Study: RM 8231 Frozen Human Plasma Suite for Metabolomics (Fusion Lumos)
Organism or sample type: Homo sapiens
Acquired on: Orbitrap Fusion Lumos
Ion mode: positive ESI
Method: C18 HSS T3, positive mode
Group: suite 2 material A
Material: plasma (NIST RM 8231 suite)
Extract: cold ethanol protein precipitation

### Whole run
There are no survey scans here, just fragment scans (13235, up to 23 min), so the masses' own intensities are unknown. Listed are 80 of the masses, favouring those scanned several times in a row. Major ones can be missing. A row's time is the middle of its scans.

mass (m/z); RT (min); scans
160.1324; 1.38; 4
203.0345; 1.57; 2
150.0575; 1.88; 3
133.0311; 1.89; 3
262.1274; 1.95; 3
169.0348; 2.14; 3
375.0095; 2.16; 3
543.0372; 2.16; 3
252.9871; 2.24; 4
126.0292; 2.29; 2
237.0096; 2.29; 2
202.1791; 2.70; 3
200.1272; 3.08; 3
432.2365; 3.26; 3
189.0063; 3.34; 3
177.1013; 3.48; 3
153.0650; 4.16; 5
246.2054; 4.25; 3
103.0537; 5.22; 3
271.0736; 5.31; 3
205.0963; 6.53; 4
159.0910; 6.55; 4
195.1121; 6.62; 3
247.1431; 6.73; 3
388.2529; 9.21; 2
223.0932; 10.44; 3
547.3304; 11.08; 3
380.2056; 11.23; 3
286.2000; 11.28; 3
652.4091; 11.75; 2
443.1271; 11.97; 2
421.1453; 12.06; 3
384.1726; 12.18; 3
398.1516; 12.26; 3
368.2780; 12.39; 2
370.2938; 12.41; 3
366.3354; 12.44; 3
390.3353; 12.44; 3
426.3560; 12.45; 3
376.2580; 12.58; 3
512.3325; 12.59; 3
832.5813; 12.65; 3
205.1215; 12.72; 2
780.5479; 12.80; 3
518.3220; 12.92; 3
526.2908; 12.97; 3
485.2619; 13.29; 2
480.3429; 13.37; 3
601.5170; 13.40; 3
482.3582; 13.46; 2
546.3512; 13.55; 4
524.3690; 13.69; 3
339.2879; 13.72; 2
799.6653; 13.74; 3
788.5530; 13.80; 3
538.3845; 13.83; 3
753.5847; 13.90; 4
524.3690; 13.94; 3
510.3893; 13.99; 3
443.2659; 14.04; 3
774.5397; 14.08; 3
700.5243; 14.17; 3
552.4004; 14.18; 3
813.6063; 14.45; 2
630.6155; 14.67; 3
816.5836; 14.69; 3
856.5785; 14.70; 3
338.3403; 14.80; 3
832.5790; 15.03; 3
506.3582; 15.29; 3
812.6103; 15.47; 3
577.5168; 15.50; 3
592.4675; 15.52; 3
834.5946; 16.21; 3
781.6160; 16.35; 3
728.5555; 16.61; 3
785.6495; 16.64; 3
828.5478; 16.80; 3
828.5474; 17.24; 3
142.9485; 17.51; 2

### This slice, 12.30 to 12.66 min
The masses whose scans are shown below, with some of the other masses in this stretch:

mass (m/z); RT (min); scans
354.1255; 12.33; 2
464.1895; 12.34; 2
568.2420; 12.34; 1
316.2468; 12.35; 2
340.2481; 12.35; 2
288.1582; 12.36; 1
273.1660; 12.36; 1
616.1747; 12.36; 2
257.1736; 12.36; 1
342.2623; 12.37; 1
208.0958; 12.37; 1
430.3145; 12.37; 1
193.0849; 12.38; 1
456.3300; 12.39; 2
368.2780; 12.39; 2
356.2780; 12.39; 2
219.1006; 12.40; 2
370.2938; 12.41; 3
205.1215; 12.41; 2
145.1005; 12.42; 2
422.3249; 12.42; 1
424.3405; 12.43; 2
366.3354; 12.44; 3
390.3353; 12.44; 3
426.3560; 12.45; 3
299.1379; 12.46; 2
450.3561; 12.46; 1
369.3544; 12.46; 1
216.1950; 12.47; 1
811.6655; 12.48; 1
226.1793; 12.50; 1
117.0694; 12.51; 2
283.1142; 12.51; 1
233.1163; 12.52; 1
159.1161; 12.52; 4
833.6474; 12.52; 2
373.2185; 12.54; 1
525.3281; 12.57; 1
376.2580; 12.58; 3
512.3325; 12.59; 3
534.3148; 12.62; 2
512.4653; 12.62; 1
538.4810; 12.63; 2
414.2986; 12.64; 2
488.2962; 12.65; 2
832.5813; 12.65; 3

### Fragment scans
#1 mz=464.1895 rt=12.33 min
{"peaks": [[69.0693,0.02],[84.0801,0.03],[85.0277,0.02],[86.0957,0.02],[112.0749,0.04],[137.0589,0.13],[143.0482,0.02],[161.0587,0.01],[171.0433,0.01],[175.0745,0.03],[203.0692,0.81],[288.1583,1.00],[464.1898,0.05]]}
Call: Composition C23H30NO9+; not identified further. Estimated probability 1.00.
Assigned peaks:
- 112.0749: C6H10NO+
- 137.0589: C8H9O2+
- 203.0692: C12H11O3+
- 288.1583: C17H22NO3+
- 464.1898: precursor

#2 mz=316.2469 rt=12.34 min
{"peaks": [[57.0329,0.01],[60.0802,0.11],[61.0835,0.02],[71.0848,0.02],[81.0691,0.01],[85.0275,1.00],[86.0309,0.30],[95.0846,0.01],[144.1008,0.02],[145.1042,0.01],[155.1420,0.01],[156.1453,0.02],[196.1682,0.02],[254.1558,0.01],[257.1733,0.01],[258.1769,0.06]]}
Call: [M+H]+ of CAR 10:0, C17H33NO4; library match, given at the level the spectrum supports.
Assigned peaks:
- 57.0329: C3H5O+
- 60.0802: C3H10N+
- 71.0848: C5H11+
- 85.0275: C4H5O2+
- 144.1008: C7H14NO2+

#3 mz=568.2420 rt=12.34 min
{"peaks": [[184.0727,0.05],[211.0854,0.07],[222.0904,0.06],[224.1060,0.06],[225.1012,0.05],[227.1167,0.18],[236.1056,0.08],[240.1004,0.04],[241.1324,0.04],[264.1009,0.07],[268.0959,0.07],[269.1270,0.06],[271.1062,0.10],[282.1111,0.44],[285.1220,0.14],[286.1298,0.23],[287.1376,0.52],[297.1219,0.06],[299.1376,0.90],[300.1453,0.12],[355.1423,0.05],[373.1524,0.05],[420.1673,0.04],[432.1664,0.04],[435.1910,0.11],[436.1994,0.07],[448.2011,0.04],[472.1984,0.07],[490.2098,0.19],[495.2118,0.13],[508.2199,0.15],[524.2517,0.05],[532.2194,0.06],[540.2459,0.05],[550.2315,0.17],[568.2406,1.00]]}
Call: C33H34N3O6+; most likely C33H33N3O6 as [M+H]+. No structure assigned. Estimated probability 0.90.
Assigned peaks:
- 211.0854: C13H11N2O+
- 222.0904: C15H12NO+
- 224.1060: C15H14NO+
- 225.1012: C14H13N2O+
- 227.1167: C14H15N2O+
- 236.1056: C16H14NO+
- 240.1004: C15H14NO2+
- 241.1324: C15H17N2O+
- 264.1009: C17H14NO2+
- 269.1270: C16H17N2O2+
- 271.1062: C15H15N2O3+
- 282.1111: C17H16NO3+
- 285.1220: C16H17N2O3+
- 286.1298: C16H18N2O3+•
- 287.1376: C16H19N2O3+
- 297.1219: C17H17N2O3+
- 299.1376: C17H19N2O3+
- 300.1453: C17H20N2O3+•
- 355.1423: C23H19N2O2+
- 373.1524: C23H21N2O3+
- 420.1673: C27H22N3O2+
- 432.1664: C28H22N3O2+
- 436.1994: C28H26N3O2+
- 472.1984: C31H26N3O2+
- 490.2098: C31H28N3O3+ (C2H6O3 lost)
- 495.2118: C32H31O5+ (CH3N3O lost)
- 508.2199: C31H30N3O4+ (C2H4O2 lost)
- 524.2517: C32H34N3O4+ (CO2 lost)
- 532.2194: C33H30N3O4+ (2 H2O lost)
- 540.2459: C32H34N3O5+ (CO lost)
- 568.2406: precursor

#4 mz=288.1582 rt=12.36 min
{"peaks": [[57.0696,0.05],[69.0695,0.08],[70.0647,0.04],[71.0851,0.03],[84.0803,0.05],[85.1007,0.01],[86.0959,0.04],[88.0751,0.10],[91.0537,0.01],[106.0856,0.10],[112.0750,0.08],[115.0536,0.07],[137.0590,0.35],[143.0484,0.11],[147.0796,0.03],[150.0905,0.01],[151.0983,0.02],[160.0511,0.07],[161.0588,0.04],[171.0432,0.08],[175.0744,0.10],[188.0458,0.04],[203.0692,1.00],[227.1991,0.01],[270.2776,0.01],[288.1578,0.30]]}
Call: Composition C17H22NO3+; not identified further. Estimated probability 1.00.
Assigned peaks:
- 57.0696: C4H9+
- 69.0695: C5H9+
- 70.0647: C4H8N+
- 84.0803: C5H10N+
- 86.0959: C5H12N+
- 88.0751: C4H10NO+
- 106.0856: C4H12NO2+
- 112.0750: C6H10NO+
- 115.0536: C9H7+
- 137.0590: C8H9O2+
- 143.0484: C10H7O+
- 161.0588: C10H9O2+
- 171.0432: C11H7O2+
- 175.0744: C11H11O2+
- 203.0692: C12H11O3+ (C5H11N lost)
- 288.1578: precursor

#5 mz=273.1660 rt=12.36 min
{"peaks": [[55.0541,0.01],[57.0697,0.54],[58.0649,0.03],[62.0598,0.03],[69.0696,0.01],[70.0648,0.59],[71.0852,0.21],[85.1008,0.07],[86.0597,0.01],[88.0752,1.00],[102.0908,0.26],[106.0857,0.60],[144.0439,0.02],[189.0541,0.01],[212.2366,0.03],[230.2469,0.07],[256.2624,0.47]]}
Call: Small ions: 106.0857 C4H12NO2+, 85.1008 C6H13+, 71.0852 C5H11+, 70.0648 C4H8N+, 57.0697 C4H9+. Possible markers: 70.0648 (proline immonium).

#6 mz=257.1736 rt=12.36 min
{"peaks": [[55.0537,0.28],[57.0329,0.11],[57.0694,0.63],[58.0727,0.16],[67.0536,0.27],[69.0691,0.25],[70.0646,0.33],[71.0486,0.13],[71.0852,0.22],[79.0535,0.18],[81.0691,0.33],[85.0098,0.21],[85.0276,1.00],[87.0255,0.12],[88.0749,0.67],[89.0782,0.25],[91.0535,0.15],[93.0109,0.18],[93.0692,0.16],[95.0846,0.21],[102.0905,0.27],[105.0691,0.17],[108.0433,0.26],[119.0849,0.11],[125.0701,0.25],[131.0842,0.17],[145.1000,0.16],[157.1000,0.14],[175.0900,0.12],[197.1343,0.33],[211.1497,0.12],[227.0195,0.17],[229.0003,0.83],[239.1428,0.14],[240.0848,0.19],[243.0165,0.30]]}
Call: Small ions: 95.0846 C7H11+, 93.0692 C7H9+, 85.0276 C4H5O2+, 81.0691 C6H9+, 79.0535 C6H7+, 71.0852 C5H11+, 71.0486 C4H7O+, 70.0646 C4H8N+, 69.0691 C5H9+, 67.0536 C5H7+, 57.0694 C4H9+, 57.0329 C3H5O+, 55.0537 C4H7+. Possible markers: 70.0646 (proline immonium).

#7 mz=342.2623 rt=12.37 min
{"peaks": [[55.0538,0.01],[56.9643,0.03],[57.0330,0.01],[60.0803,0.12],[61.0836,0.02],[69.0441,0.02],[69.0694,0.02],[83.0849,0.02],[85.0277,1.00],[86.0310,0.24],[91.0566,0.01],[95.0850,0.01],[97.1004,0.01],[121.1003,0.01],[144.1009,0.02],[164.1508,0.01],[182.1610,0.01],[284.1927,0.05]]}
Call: Composition C19H36NO4+; not identified further. Estimated probability 1.00. Class: Fatty Acyls.
Assigned peaks:
- 60.0803: C3H10N+
- 85.0277: C4H5O2+

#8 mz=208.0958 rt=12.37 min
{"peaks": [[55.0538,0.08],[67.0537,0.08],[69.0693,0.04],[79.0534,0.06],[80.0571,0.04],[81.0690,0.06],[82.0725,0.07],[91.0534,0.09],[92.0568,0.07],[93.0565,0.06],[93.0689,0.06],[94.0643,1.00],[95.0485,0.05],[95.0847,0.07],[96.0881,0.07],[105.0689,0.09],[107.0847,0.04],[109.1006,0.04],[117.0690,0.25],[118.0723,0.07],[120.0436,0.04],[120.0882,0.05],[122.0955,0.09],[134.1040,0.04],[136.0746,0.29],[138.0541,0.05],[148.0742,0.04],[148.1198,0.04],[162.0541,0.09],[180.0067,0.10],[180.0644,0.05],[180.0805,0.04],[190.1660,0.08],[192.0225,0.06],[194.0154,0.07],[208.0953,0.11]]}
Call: Composition C11H14NO3+; not identified further. Estimated probability 1.00. Class: Benzene and substituted derivatives.
Assigned peaks:
- 55.0538: C4H7+
- 67.0537: C5H7+
- 79.0534: C6H7+
- 81.0690: C6H9+
- 91.0534: C7H7+
- 93.0689: C7H9+
- 94.0643: C6H8N+
- 95.0485: C6H7O+
- 95.0847: C7H11+
- 105.0689: C8H9+
- 107.0847: C8H11+
- 109.1006: C8H13+ (C3HNO3 lost)
- 117.0690: C9H9+ (C2H5NO3 lost)
- 120.0436: C7H6NO+ (C4H8O2 lost)
- 122.0955: C8H12N+ (C3H2O3 lost)
- 136.0746: C8H10NO+ (C3H4O2 lost)
- 138.0541: C7H8NO2+ (C4H6O lost)
- 162.0541: C9H8NO2+ (C2H6O lost)
- 180.0644: C9H10NO3+ (C2H4 lost)
- 208.0953: precursor

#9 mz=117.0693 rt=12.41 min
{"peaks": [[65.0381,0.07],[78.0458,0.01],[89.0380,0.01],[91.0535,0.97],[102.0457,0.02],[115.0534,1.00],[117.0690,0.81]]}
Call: Composition C9H9+; not identified further.

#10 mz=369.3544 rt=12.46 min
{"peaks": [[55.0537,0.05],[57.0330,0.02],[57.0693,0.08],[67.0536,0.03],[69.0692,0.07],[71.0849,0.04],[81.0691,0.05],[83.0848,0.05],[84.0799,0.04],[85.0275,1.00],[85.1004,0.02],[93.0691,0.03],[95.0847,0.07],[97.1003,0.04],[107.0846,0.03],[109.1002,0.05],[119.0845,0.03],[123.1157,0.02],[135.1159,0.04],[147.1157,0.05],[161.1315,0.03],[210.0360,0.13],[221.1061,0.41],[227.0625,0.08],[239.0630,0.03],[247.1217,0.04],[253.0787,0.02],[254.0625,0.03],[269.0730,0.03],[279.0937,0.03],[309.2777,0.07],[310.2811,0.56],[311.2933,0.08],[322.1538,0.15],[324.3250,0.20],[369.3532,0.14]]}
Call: Best ion formula, uncertain: C23H46NO2+. The selected precursor is its M+1 isotope peak.

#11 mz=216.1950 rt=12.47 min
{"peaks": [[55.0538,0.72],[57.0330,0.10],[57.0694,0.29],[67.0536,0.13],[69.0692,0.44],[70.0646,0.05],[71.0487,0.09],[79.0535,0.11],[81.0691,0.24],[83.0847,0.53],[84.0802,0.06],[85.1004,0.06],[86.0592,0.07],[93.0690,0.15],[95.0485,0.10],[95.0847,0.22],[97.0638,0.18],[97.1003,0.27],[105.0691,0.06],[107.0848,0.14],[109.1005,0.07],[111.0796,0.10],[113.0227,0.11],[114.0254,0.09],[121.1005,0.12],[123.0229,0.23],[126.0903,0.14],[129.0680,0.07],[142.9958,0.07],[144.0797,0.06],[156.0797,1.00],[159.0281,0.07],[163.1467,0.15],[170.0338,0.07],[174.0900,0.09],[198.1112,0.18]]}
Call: Composition C12H26NO2+; not identified further. Another ion of the same compound would help confirm this. Estimated probability 0.98.
Assigned peaks:
- 55.0538: C4H7+
- 57.0330: C3H5O+
- 57.0694: C4H9+
- 67.0536: C5H7+
- 69.0692: C5H9+
- 70.0646: C4H8N+
- 71.0487: C4H7O+
- 79.0535: C6H7+
- 81.0691: C6H9+
- 83.0847: C6H11+
- 84.0802: C5H10N+
- 85.1004: C6H13+
- 86.0592: C4H8NO+
- 93.0690: C7H9+
- 95.0485: C6H7O+
- 95.0847: C7H11+
- 97.0638: C6H9O+
- 97.1003: C7H13+
- 105.0691: C8H9+
- 107.0848: C8H11+
- 109.1005: C8H13+
- 111.0796: C7H11O+
- 121.1005: C9H13+
- 163.1467: C12H19+ (2 H2O + NH3 lost)

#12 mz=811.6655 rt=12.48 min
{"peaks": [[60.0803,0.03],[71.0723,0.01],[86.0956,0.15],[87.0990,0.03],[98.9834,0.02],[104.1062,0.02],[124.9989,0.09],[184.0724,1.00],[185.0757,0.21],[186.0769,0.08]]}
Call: Level 3: SM 42:3;O2 | C47H91N2O6P | [M+H]+.
Assigned peaks:
- 86.0956: C5H12N+
- 124.9989: C2H6O4P+
- 184.0724: C5H15NO4P+

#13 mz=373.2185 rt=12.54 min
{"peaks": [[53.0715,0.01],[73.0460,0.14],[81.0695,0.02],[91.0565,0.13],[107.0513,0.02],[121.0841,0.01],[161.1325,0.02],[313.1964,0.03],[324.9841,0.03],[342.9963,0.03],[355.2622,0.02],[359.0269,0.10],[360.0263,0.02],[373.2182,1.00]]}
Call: Reads as siloxane background ion. Estimated probability 0.95.

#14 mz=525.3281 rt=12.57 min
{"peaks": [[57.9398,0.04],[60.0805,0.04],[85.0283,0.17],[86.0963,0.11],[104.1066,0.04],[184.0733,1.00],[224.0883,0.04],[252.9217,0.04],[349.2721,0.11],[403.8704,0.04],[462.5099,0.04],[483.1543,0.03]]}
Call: Best ion formula, uncertain: C24H50N2O8P+. A better scan would help confirm this.

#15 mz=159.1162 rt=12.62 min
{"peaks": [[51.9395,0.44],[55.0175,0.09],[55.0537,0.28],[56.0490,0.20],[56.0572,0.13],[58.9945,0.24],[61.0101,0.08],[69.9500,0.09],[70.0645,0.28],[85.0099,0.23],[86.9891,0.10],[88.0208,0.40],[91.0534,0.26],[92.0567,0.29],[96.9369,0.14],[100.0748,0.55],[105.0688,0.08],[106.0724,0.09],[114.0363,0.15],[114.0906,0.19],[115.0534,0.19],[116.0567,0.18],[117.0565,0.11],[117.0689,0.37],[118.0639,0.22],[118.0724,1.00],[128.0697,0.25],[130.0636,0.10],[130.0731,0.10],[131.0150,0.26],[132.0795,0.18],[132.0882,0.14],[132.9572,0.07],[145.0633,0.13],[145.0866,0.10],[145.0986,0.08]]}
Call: Losses from the precursor: C3H6 to 117.0689, C5H8 to 91.0534. Small ions: 117.0689 C9H9+, 115.0534 C9H7+, 105.0688 C8H9+, 91.0534 C7H7+, 55.0537 C4H7+. Possible markers: 91.0534 (benzyl or tropylium).

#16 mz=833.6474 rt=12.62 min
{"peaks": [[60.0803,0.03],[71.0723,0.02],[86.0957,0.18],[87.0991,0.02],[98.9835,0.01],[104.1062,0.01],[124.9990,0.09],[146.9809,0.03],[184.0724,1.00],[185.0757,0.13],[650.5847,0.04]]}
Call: Elutes with scan 12, and together they fit one molecule, C47H91N2O6P, as [M+H]+ there and [M+Na]+ here. So this ion is probably C47H91N2NaO6P+.
Assigned peaks:
- 86.0957: C5H12N+

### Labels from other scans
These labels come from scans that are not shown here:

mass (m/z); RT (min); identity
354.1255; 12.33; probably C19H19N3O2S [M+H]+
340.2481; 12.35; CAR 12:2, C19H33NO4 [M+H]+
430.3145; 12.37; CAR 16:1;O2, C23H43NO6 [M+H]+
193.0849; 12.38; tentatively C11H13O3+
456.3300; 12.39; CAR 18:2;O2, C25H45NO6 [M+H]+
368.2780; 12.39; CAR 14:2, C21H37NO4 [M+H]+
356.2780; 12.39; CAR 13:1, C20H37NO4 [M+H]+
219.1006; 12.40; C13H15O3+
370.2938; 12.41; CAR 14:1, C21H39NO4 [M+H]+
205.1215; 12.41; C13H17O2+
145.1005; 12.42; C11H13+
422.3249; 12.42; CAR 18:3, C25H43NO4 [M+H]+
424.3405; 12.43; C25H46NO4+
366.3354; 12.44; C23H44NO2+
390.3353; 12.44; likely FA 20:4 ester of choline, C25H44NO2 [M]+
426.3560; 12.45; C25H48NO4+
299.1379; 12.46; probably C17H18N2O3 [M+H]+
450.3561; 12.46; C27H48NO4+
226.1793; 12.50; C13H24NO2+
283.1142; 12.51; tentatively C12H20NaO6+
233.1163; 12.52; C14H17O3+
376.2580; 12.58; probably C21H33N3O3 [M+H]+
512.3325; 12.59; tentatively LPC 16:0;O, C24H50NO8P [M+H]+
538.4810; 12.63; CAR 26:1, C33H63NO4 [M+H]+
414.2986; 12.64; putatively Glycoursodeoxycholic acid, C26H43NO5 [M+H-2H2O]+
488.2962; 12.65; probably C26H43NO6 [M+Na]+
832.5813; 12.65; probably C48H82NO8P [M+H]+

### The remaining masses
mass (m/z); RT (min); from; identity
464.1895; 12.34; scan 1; C23H30NO9+
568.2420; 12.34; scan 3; probably C33H33N3O6 [M+H]+
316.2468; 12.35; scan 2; putatively CAR 10:0, C17H33NO4 [M+H]+
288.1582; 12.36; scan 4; C17H22NO3+
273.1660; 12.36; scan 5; unlabelled
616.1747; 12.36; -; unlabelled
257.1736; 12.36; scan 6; unlabelled
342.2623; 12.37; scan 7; C19H36NO4+
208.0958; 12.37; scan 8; C11H14NO3+
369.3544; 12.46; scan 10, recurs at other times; perhaps an isotope peak of C23H46NO2+ (perhaps background, or a peak's tail)
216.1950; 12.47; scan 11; probably C12H26NO2+
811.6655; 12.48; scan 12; SM 42:3;O2, C47H91N2O6P [M+H]+
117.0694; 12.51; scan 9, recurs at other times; probably C9H9+ (perhaps background, or a peak's tail)
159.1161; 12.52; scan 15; unlabelled
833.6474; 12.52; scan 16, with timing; probably [M+Na]+ of the molecule that gives 811.6655 (SM 42:3;O2)
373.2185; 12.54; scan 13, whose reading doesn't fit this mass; unlabelled
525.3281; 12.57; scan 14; tentatively C24H50N2O8P+
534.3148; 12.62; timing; probably [M+Na]+ of the molecule that gives 512.3325 (tentatively LPC 16:0;O)
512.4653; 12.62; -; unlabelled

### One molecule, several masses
- At 12.48 min, 2 masses probably come from one molecule, SM 42:3;O2 (C47H91N2O6P): 811.6655 [M+H]+ and 833.6474 [M+Na]+.
- At 12.59 min, 2 masses probably come from one molecule, tentatively LPC 16:0;O (C24H50NO8P): 512.3325 [M+H]+ and 534.3148 [M+Na]+.